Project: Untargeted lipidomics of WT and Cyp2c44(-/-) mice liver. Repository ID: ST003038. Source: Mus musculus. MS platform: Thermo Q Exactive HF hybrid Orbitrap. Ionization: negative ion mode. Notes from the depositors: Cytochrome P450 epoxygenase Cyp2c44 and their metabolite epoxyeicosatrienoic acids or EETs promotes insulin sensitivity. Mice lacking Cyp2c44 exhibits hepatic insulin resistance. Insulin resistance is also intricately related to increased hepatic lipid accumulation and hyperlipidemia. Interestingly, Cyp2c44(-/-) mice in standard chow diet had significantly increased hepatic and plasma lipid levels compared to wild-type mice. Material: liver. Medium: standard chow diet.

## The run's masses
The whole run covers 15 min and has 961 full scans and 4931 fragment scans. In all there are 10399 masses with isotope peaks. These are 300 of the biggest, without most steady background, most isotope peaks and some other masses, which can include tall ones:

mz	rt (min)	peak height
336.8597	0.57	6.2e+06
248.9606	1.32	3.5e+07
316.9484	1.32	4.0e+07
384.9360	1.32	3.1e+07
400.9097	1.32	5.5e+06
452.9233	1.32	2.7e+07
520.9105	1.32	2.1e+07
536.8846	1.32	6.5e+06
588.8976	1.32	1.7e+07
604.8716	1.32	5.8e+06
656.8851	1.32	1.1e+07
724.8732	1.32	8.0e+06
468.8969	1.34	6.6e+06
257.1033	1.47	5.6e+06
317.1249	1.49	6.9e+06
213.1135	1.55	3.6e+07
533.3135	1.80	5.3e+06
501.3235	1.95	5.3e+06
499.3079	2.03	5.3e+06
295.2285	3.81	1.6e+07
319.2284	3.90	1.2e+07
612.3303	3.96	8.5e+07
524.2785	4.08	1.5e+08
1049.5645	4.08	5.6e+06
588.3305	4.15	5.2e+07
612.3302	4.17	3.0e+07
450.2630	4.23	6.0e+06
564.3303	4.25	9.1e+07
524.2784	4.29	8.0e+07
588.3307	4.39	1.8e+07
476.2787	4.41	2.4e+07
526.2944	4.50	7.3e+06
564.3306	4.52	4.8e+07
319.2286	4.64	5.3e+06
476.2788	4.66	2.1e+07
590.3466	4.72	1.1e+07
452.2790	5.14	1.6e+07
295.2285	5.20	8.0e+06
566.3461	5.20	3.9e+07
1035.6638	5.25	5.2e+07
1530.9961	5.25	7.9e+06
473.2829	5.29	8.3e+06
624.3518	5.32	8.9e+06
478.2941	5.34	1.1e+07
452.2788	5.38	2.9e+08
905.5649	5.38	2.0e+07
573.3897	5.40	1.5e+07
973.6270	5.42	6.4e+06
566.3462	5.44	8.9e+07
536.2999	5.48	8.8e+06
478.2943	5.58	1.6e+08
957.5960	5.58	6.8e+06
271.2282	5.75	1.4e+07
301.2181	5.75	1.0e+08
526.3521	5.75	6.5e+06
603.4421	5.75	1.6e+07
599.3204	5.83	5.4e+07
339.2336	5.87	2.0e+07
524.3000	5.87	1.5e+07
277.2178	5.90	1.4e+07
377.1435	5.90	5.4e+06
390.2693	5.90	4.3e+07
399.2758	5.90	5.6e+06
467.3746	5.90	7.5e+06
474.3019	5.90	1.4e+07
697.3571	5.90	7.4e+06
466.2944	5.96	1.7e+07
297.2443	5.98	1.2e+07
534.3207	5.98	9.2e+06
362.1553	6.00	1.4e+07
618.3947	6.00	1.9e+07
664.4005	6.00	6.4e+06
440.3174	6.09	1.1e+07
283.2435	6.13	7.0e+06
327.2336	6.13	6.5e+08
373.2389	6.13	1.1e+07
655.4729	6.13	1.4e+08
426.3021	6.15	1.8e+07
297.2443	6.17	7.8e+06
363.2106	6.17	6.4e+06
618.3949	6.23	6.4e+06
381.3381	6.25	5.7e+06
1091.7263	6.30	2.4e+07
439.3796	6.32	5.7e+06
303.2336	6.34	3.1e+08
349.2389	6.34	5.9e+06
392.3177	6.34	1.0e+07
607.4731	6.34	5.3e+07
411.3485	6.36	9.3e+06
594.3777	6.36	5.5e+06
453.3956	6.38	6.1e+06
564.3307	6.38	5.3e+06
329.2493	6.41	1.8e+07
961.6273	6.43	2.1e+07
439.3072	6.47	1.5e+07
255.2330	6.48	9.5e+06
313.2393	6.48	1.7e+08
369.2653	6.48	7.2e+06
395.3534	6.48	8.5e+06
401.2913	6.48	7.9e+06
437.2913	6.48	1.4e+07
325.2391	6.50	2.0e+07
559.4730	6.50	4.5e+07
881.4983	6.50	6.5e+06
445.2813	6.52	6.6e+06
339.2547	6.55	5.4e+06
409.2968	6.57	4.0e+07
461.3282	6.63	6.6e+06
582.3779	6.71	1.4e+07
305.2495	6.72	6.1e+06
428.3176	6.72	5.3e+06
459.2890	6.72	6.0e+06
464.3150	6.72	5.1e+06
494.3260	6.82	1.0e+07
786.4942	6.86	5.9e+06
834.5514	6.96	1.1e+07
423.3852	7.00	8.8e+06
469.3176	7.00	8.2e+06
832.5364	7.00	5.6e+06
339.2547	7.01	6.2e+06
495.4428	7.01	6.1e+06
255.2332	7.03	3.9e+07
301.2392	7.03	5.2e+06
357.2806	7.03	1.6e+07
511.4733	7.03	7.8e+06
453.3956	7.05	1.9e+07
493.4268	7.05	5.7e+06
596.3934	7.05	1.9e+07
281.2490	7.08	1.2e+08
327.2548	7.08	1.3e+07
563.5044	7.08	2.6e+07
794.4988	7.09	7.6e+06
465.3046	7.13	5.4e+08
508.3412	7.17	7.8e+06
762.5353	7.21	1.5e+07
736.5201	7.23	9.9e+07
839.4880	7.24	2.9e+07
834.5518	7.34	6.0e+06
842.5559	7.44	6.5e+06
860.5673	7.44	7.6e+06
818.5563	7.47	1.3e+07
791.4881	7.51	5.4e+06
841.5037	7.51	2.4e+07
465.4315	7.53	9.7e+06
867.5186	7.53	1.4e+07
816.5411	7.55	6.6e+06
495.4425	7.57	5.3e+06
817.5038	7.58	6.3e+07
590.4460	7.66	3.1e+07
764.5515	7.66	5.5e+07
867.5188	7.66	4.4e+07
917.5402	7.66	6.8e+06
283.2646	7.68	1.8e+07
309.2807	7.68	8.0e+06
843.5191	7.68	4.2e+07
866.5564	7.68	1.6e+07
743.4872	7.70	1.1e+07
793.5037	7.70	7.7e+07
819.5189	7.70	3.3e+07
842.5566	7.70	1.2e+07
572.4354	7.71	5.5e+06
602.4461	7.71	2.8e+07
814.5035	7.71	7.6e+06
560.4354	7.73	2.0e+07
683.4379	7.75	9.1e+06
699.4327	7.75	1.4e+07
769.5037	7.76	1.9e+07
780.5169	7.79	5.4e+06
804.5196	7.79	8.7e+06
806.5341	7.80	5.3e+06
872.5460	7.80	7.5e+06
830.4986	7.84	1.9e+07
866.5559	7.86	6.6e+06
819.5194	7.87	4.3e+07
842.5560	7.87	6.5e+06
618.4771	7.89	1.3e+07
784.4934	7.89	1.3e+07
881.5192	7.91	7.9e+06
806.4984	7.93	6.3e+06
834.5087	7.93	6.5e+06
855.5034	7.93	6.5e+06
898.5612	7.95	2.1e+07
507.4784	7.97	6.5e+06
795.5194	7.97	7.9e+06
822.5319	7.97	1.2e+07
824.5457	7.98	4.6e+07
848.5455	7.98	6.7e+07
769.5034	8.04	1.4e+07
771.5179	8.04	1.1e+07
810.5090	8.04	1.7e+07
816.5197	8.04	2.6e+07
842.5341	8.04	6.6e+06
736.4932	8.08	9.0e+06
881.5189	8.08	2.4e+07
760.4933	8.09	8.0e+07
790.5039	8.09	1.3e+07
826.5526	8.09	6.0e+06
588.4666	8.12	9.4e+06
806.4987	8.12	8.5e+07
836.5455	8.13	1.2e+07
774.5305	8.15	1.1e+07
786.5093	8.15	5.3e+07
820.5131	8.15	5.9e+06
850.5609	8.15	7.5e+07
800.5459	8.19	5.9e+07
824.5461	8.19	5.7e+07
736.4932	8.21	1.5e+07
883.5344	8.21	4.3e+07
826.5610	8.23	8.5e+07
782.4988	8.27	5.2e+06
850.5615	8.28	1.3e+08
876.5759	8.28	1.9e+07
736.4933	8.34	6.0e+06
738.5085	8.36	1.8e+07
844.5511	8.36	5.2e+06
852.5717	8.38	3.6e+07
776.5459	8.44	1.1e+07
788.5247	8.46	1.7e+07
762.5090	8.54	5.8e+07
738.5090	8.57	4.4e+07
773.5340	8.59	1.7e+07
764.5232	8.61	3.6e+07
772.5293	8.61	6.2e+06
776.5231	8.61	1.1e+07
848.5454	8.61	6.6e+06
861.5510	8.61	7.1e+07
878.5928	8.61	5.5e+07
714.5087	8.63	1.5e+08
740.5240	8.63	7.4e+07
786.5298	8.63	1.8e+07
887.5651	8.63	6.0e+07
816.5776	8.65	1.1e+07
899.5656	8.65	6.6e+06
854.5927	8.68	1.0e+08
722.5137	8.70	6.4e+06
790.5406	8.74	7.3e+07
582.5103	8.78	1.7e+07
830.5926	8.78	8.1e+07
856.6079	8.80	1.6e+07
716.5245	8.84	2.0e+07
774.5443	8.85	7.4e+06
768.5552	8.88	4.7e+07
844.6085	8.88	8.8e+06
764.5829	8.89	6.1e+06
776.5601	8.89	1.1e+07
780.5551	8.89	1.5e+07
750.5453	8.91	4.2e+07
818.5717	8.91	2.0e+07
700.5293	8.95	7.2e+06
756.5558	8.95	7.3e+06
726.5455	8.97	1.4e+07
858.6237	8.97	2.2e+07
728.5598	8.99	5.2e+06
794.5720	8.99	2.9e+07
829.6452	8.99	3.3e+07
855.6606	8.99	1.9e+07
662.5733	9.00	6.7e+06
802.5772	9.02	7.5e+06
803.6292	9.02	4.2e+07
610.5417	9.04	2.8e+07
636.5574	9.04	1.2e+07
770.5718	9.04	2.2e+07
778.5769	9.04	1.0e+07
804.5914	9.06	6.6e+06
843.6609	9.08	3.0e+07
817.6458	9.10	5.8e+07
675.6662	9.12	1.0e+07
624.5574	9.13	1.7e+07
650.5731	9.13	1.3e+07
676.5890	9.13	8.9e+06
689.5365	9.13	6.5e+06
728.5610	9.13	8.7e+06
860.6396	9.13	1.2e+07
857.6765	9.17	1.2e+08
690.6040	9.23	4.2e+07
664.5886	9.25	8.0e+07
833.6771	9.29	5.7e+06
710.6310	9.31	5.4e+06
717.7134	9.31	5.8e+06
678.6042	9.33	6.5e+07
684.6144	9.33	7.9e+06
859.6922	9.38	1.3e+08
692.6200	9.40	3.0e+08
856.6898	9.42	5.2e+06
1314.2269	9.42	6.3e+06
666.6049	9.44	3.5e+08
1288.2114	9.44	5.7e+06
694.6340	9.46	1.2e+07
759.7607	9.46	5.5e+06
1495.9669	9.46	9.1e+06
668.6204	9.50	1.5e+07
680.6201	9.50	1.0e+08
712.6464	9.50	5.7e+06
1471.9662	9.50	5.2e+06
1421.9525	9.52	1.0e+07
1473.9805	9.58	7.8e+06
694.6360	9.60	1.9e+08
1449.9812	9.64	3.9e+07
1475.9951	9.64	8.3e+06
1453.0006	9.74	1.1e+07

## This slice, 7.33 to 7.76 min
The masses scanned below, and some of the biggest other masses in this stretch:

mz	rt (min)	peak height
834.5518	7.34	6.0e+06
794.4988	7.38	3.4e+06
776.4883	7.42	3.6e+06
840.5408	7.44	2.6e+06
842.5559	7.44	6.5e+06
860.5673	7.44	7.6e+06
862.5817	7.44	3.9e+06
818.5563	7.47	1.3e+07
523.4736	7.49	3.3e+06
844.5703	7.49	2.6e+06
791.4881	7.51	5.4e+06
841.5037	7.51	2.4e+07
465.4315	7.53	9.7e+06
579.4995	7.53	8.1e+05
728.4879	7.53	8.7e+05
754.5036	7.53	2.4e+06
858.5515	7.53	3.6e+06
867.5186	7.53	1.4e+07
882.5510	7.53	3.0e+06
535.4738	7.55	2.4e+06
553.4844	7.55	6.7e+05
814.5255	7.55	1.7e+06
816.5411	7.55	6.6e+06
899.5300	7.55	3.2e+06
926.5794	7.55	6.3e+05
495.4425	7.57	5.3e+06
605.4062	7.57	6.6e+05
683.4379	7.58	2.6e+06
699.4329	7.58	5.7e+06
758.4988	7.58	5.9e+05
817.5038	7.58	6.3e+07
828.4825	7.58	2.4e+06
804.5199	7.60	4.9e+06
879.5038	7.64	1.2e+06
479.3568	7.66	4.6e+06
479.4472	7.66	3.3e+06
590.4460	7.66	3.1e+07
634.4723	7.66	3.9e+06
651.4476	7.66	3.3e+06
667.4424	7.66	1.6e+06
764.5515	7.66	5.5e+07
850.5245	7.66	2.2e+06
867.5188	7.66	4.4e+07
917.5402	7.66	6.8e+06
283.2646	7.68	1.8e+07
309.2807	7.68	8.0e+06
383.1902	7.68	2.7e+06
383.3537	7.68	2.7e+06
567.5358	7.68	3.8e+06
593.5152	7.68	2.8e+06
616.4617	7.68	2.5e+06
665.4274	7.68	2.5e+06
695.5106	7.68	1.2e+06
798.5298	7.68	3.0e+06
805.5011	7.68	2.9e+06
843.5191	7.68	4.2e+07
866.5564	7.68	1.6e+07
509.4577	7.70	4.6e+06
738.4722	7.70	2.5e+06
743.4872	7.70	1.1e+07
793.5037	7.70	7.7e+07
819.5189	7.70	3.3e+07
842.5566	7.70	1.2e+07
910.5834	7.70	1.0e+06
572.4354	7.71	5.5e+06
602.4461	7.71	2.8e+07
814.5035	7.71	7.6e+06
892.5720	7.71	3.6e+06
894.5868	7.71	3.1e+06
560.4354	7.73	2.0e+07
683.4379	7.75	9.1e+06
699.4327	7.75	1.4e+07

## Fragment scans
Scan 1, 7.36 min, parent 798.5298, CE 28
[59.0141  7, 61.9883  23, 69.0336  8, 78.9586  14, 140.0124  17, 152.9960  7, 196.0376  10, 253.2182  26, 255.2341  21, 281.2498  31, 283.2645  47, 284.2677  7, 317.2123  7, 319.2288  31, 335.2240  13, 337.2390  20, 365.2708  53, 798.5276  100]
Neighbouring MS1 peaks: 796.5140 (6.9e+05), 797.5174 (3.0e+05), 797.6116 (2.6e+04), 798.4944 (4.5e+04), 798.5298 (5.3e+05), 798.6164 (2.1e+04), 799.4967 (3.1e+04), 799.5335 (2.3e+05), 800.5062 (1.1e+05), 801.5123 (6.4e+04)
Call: Best ion formula, uncertain: C43H77NO10P-. Confidence 0.78. Class: Glycerophospholipids.

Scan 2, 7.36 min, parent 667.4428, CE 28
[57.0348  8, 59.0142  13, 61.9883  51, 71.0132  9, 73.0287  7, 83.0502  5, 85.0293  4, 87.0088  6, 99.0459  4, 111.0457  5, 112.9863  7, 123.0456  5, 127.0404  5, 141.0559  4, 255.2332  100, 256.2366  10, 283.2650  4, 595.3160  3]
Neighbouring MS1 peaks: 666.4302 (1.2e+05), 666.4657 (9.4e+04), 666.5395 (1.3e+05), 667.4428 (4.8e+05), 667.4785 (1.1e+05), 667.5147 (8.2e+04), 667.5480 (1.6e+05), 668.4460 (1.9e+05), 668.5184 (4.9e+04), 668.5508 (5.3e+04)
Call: By mass alone: 127.0404 C6H7O3-, 123.0456 C7H7O2-, 87.0088 C3H3O3-, 59.0142 C2H3O2-, 57.0348 C3H5O-.

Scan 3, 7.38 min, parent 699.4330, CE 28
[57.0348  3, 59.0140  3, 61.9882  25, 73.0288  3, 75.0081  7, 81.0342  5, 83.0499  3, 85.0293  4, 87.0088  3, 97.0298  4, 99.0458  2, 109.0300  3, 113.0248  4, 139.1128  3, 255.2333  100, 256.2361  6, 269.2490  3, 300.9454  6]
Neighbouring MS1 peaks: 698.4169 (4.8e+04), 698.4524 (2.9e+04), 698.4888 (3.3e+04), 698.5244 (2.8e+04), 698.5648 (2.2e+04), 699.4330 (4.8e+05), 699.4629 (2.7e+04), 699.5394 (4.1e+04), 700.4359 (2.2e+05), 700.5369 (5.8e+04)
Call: Fragment formulas: 255.2333 C16H31O2-, 81.0342 C5H5O-, 75.0081 C2H3O3-. Best ion formula, uncertain: C37H63O12-. Confidence 0.51.

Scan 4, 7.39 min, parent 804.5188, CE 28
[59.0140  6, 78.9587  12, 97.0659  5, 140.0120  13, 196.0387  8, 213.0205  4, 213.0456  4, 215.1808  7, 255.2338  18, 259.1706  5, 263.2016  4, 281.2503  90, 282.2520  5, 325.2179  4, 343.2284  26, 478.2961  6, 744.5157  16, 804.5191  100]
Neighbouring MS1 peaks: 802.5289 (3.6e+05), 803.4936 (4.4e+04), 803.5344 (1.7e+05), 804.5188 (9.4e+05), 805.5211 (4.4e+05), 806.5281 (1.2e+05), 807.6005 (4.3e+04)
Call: Ion formula C45H75NO9P-; adduct and structure open.

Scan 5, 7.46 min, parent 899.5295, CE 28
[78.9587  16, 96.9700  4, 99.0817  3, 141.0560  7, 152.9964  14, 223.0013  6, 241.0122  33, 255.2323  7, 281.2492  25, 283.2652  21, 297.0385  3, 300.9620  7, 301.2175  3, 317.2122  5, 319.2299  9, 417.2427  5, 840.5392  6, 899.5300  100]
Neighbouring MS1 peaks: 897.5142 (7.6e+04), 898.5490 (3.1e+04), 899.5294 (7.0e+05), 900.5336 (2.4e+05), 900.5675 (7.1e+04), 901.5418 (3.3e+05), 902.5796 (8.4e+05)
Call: Peaks explained: 281.2492 C18H33O2-, 241.0122 C6H10O8P-. Ion C47H80O14P-, likely [M-H]- of C47H81O14P; structure open. Confidence 0.96. Class: Glycerophospholipids.

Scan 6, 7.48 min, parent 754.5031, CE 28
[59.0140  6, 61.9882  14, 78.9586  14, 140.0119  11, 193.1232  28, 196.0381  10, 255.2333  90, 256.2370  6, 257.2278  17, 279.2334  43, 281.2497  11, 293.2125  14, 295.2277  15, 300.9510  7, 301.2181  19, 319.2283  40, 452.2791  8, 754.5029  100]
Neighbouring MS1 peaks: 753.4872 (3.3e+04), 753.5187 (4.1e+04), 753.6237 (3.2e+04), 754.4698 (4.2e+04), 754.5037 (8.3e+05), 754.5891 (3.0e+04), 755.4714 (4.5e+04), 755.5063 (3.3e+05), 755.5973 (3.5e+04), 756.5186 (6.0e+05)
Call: Ion formula C41H73NO9P-; adduct and structure open. Confidence 1.00. Class: Glycerophospholipids.

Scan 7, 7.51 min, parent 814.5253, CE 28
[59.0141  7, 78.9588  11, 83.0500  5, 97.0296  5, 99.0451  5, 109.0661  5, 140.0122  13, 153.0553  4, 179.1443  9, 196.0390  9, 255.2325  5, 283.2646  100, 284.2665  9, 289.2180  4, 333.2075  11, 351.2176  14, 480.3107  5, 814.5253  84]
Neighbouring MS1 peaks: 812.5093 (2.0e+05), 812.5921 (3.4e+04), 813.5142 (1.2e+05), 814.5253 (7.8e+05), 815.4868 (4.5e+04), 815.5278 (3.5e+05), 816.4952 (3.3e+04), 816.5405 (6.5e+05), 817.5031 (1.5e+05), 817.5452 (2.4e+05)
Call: Ion C43H77NO11P-, likely [M-H]- of C43H78NO11P; structure open. Confidence 0.91.

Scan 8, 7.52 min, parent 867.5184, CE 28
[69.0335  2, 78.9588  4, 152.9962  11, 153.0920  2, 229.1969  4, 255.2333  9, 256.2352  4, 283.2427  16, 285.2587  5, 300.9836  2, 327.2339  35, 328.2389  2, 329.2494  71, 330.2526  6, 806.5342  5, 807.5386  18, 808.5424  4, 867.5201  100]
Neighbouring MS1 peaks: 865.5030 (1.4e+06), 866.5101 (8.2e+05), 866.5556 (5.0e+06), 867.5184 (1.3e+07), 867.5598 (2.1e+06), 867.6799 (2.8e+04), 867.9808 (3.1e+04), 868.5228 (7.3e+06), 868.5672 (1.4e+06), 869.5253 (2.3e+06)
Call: [M-H]- of PG 22:5_22:6, C50H77O10P (rule-based lipid annotation). Double-bond positions are not determined.

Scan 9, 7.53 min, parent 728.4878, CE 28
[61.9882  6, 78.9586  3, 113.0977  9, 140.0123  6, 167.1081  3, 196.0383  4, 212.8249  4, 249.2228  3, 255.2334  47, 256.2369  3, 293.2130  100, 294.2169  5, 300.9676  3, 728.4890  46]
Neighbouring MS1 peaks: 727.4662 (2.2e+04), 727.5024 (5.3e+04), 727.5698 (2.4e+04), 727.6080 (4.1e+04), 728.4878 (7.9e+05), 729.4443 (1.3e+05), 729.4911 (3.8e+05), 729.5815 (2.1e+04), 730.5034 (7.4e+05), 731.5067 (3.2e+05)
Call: Lipid PE 34:3;O (C39H72NO9P, [M-H]-); chains and positions are not fixed. Confidence 0.94.

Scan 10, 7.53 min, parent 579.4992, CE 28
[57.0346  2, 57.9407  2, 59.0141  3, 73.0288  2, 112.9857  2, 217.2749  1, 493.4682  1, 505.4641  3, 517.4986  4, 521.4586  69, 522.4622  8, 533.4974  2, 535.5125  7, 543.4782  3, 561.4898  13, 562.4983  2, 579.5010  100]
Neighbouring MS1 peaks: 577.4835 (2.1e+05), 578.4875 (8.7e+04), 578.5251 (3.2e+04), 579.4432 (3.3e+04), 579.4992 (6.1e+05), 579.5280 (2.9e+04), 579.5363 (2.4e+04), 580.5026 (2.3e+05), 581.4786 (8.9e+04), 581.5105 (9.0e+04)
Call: Ion C36H67O5-, likely [M-H]- of C36H68O5; structure open. Confidence 0.87.

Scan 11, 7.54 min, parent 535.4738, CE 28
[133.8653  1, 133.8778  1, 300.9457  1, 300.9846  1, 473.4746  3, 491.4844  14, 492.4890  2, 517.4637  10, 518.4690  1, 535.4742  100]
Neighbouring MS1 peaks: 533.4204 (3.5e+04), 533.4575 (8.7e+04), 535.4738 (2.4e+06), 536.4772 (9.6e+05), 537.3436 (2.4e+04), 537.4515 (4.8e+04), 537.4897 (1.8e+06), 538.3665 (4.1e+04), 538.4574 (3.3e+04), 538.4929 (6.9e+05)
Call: Peaks explained: 517.4637 C34H61O3-, 491.4844 C33H63O2-, 473.4746 C33H61O-. Ion formula C34H63O4-; adduct and structure open. Confidence 1.00. Class: Fatty Acyls.

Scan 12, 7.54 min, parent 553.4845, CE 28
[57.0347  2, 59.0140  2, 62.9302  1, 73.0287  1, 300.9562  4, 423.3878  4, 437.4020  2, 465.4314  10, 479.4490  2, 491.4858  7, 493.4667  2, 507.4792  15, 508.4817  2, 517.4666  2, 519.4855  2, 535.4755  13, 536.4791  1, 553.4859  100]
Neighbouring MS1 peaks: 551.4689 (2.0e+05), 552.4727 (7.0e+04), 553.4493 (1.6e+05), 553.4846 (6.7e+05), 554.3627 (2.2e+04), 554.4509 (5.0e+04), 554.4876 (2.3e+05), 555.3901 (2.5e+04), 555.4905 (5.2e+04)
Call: Assigned product ions: 535.4755 C34H63O4-, 507.4792 C33H63O3-. Ion formula C34H65O5-; adduct and structure open. Confidence 1.00. Class: Fatty Acyls.

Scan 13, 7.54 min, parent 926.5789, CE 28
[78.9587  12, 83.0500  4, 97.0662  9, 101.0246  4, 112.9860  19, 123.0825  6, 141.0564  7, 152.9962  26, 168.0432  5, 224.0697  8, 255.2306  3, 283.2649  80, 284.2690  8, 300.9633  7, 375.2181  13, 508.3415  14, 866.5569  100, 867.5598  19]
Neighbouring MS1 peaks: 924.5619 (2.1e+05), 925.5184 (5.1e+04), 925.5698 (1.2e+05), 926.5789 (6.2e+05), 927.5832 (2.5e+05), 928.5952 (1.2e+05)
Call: Ion formula C49H85NO13P-; adduct and structure open. Confidence 0.98. Class: Glycerophospholipids.

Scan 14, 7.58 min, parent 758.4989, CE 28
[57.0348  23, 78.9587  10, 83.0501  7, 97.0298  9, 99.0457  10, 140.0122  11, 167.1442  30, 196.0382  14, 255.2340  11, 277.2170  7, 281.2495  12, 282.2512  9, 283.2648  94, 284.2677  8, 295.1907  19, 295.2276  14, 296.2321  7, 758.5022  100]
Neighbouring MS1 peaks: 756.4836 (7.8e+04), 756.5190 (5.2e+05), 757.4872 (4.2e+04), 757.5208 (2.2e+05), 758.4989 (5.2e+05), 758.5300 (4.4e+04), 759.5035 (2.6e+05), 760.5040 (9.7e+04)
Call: Fragments: 295.2276 C18H31O3-, 283.2648 C18H35O2-, 281.2495 C18H33O2-, 196.0382 C5H11NO5P-, 167.1442 C11H19O-, 57.0348 C3H5O-. Best ion formula, uncertain: C40H73NO10P-. Confidence 0.58. Class: Glycerophospholipids.

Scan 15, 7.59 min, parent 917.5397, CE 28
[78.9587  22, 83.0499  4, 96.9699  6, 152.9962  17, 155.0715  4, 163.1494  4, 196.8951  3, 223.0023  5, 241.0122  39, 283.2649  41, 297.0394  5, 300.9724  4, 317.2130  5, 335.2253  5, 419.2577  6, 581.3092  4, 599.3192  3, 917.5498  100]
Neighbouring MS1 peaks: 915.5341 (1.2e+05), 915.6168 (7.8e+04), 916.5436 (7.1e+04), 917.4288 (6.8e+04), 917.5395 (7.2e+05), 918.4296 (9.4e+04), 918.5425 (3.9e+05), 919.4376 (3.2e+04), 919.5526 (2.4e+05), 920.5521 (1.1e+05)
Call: Ion C47H82O15P-, likely [M-H]- of C47H83O15P; structure open. Confidence 0.95. Class: Glycerophospholipids.

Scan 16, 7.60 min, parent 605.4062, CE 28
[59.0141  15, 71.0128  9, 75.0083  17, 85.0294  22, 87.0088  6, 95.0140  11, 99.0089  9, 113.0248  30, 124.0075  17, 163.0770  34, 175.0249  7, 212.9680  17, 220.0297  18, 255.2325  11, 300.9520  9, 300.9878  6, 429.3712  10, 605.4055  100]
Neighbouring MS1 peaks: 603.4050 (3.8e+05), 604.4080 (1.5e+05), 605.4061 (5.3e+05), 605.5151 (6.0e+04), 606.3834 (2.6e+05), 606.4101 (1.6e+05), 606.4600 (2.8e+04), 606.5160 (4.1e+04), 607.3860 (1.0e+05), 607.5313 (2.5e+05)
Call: Fragments: 163.0770 C10H11O2-, 113.0248 C5H5O3-, 85.0294 C4H5O2-, 75.0083 C2H3O3-. Ion C35H57O8-, likely [M-H]- of C35H58O8; structure open. Confidence 0.92.
Structure candidates for C35H58O8 [M-H]-, most likely first:
- Cc1c(C)c2c(c(C)c1OC1OC(C(=O)O)C(O)C(O)C1O)CCC(C)(CCCC(C)CCCC(C)CCCC(C)C)O2 (in silico) 19%
- not listed 81%

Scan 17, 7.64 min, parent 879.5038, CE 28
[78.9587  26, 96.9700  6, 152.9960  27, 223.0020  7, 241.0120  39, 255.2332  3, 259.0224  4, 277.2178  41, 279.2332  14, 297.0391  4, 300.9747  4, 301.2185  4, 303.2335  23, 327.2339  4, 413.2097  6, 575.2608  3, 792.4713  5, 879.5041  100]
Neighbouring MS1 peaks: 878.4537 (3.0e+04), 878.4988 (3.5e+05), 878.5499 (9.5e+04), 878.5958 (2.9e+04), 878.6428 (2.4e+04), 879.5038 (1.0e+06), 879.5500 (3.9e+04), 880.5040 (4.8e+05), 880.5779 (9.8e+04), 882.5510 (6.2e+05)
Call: Fragment formulas: 277.2178 C18H29O2-, 241.0120 C6H10O8P-, 152.9960 C3H6O5P-. Lipid: PI 18:3_20:4 (C47H77O13P, [M-H]-).

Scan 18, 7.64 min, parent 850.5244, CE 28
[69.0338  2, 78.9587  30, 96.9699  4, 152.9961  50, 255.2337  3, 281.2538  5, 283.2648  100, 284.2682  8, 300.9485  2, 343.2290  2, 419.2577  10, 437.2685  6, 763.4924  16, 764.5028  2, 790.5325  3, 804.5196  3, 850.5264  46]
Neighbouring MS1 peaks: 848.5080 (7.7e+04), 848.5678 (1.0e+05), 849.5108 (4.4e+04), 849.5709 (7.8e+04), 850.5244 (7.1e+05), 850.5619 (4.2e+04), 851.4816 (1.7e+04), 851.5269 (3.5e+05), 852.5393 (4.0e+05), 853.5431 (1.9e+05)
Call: Ion formula C46H77NO11P-; adduct and structure open. Confidence 0.96. Class: Glycerophospholipids.

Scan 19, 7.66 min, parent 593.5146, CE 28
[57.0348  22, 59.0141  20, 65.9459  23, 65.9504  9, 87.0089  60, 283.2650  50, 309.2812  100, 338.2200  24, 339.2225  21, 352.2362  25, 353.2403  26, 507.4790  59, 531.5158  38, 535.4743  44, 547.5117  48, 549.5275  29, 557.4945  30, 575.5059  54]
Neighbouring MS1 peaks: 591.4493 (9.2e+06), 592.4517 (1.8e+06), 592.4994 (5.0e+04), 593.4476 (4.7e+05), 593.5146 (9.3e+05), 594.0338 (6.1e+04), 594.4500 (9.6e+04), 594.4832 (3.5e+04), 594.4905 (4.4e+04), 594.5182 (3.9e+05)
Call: Fragment formulas: 309.2812 C20H37O2-, 87.0089 C3H3O3-. Best ion formula, uncertain: C37H69O5-. Confidence 0.77.

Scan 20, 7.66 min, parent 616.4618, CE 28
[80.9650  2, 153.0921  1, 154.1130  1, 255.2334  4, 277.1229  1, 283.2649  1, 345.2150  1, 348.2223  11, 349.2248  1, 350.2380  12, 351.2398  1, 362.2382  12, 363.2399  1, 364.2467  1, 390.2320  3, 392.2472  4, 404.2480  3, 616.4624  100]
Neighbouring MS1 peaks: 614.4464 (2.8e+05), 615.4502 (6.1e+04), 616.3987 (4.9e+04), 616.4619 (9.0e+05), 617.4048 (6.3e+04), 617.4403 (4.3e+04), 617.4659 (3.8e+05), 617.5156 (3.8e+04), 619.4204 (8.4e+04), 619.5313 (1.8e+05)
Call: Formula only (level 4): ion C34H66NO6S-; adduct uncertain.

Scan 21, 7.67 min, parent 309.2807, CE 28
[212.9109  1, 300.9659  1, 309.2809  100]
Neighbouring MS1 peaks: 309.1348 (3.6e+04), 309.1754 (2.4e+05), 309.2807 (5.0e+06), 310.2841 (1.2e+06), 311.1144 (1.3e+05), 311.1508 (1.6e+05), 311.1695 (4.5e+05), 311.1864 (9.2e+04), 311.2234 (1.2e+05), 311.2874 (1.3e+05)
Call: Best ion formula, uncertain: C20H37O2-. This scan alone may not settle the call.

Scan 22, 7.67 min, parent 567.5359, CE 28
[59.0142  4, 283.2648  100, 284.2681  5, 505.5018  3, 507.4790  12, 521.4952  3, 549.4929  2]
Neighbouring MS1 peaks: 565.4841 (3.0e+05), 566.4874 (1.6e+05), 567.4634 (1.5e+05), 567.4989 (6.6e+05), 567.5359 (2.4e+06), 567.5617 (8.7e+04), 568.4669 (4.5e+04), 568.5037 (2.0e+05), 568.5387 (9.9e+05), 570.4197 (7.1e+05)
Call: Ion formula C36H71O4-; adduct and structure open. Confidence 0.99.

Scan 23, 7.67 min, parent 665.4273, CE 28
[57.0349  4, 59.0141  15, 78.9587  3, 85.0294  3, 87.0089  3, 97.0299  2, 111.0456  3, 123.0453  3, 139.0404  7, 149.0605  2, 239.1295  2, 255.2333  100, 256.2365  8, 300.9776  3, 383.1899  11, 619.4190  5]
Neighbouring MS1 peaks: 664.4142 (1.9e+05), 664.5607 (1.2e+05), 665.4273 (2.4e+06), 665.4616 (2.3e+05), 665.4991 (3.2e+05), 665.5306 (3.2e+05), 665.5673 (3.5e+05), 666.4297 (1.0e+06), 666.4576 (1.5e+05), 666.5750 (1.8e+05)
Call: Ion formula C37H61O10-; adduct and structure open. Confidence 0.95.

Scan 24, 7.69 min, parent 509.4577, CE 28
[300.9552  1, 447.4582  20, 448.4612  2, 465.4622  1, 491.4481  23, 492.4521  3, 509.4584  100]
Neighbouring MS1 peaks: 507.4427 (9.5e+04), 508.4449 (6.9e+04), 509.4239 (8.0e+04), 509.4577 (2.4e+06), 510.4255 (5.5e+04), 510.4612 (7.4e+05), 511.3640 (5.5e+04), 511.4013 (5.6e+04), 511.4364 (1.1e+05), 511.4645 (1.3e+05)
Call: Ion C32H61O4-, likely [M-H]- of C32H62O4; structure open. Confidence 0.97. Class: Fatty Acyls.
Structure candidates for C32H62O4 [M-H]-, most likely first:
- dotriacontanedioic acid, O=C(O)CCCCCCCCCCCCCCCCCCCCCCCCCCCCCCC(=O)O 30%
- 15,16-dimethyltriacontanedioic acid, CC(CCCCCCCCCCCCCC(=O)O)C(C)CCCCCCCCCCCCCC(=O)O 4%
- not listed 66%

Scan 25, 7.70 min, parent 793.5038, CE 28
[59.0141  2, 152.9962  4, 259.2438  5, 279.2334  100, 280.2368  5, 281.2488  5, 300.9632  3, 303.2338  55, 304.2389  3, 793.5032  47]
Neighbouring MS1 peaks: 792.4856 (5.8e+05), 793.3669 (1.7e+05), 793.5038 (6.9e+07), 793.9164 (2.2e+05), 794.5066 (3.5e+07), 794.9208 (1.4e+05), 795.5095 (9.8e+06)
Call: [M-H]- of PG 18:2_20:4, C44H75O10P (rule-based lipid annotation).

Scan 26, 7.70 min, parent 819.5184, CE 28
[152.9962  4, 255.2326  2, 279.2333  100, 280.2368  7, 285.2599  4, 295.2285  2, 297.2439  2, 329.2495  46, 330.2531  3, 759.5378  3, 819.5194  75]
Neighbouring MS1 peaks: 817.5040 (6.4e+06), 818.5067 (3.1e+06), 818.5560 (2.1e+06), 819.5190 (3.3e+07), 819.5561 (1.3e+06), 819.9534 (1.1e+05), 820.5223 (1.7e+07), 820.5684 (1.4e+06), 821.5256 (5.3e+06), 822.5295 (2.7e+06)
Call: PG 18:2_22:5, C46H77O10P, [M-H]-; phosphatidylglycerol (or its isomer BMP) by its class-specific fragments.

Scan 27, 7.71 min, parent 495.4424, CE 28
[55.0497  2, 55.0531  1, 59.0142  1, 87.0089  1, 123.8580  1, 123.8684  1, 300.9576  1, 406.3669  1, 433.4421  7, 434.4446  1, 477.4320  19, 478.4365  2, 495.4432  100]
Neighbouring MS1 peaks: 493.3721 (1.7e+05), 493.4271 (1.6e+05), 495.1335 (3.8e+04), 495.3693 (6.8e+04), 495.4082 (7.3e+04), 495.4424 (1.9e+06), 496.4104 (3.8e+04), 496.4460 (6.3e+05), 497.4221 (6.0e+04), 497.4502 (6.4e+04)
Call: Ion C31H59O4-, likely [M-H]- of C31H60O4; structure open. Confidence 0.99. Class: Fatty Acyls.

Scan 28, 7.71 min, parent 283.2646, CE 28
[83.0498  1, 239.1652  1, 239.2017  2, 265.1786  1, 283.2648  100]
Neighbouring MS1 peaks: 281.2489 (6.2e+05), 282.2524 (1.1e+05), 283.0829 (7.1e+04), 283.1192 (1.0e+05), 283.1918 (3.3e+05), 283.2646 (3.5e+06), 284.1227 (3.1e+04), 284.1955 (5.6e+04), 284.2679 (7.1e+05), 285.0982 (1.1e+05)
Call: Ion formula C18H35O2-; adduct and structure open. Confidence 0.99. Class: Fatty Acyls. May be an in-source fragment.

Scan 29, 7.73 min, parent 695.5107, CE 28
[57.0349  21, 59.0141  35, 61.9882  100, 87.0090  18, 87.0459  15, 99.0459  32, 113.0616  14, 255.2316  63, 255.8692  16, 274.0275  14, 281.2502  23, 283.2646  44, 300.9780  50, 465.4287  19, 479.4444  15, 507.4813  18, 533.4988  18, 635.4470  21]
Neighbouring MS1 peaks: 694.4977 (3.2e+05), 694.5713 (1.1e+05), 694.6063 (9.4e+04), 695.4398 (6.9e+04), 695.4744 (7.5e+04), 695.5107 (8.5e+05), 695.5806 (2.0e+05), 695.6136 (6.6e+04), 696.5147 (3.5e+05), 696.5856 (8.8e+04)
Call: Best ion formula, uncertain: C38H70F3O7-. This ion alone may not settle the call.

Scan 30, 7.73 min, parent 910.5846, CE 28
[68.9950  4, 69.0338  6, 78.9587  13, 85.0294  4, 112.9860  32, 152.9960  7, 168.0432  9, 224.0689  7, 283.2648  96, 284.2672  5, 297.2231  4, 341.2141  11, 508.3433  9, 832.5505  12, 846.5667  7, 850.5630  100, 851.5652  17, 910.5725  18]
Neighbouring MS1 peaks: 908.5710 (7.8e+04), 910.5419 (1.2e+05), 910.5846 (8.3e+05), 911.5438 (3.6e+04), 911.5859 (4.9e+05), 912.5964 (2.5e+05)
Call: Ion formula C49H85NO12P-; adduct and structure open. Confidence 0.98. Class: Glycerophospholipids.

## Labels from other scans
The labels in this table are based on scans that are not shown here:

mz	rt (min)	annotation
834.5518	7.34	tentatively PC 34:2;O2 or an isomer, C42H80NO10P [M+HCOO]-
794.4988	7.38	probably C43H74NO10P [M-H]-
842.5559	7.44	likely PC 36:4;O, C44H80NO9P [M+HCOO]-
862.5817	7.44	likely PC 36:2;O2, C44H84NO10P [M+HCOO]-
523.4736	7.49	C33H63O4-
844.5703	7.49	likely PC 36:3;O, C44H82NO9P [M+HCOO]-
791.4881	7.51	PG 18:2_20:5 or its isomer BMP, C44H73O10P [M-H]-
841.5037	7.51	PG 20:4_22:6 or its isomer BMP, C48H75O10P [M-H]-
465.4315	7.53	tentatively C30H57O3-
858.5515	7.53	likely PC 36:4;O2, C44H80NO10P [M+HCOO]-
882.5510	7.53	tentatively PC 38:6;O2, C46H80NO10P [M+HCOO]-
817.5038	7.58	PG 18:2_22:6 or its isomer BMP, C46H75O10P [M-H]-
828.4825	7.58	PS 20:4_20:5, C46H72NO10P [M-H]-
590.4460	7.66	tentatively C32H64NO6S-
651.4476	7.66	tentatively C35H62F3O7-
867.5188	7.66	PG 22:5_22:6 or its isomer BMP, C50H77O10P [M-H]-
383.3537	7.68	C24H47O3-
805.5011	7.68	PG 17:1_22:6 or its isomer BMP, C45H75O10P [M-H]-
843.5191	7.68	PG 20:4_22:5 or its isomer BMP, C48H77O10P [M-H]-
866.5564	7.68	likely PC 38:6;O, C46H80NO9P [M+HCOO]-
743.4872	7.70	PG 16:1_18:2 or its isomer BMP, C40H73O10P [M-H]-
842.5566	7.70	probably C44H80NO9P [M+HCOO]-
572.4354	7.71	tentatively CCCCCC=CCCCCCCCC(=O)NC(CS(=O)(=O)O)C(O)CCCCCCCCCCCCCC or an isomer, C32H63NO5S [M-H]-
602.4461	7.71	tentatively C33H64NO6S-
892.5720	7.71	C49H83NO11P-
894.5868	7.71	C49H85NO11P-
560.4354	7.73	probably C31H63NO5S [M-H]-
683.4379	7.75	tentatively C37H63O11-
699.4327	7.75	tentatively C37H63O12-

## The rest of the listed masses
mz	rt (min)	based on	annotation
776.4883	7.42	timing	probably [M-H-H2O]- of the molecule that gives 794.4988 (C43H74NO10P)
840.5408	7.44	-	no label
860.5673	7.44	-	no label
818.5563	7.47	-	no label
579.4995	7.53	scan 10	probably C36H68O5 [M-H]-
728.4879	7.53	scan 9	PE 34:3;O, C39H72NO9P [M-H]-
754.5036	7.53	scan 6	C41H73NO9P-
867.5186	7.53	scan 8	PG 22:5_22:6 or its isomer BMP, C50H77O10P [M-H]-
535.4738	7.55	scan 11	C34H63O4-
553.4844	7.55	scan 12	C34H65O5-
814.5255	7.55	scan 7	probably C43H78NO11P [M-H]-
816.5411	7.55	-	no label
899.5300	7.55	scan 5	probably C47H81O14P [M-H]-
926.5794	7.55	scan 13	C49H85NO13P-
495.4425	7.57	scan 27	probably C31H60O4 [M-H]-
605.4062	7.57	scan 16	probably C35H58O8 [M-H]-
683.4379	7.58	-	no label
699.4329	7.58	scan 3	tentatively C37H63O12-
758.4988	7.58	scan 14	tentatively C40H73NO10P-
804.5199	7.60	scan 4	probably C45H75NO9P-
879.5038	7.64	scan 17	PI 18:3_20:4, C47H77O13P [M-H]-
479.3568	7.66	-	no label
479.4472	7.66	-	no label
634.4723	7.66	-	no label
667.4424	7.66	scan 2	no label
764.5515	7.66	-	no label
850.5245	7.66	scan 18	C46H77NO11P-
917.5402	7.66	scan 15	probably C47H83O15P [M-H]-
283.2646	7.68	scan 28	C18H35O2-
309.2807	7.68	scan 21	tentatively C20H37O2-
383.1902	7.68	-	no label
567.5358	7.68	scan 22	C36H71O4-
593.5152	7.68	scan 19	tentatively C37H69O5-
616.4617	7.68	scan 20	C34H66NO6S-
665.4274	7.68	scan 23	C37H61O10-
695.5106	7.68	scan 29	tentatively C38H70F3O7-
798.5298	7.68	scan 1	tentatively C43H77NO10P-
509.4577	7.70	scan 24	probably C32H62O4 [M-H]-
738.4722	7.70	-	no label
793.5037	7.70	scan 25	PG 18:2_20:4 or its isomer BMP, C44H75O10P [M-H]-
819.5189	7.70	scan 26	PG 18:2_22:5 or its isomer BMP, C46H77O10P [M-H]-
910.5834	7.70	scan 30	C49H85NO12P-
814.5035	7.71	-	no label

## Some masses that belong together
- At 7.38 min, 2 masses probably come from one molecule, C43H74NO10P: 794.4988 [M-H]- and 776.4883 [M-H-H2O]-.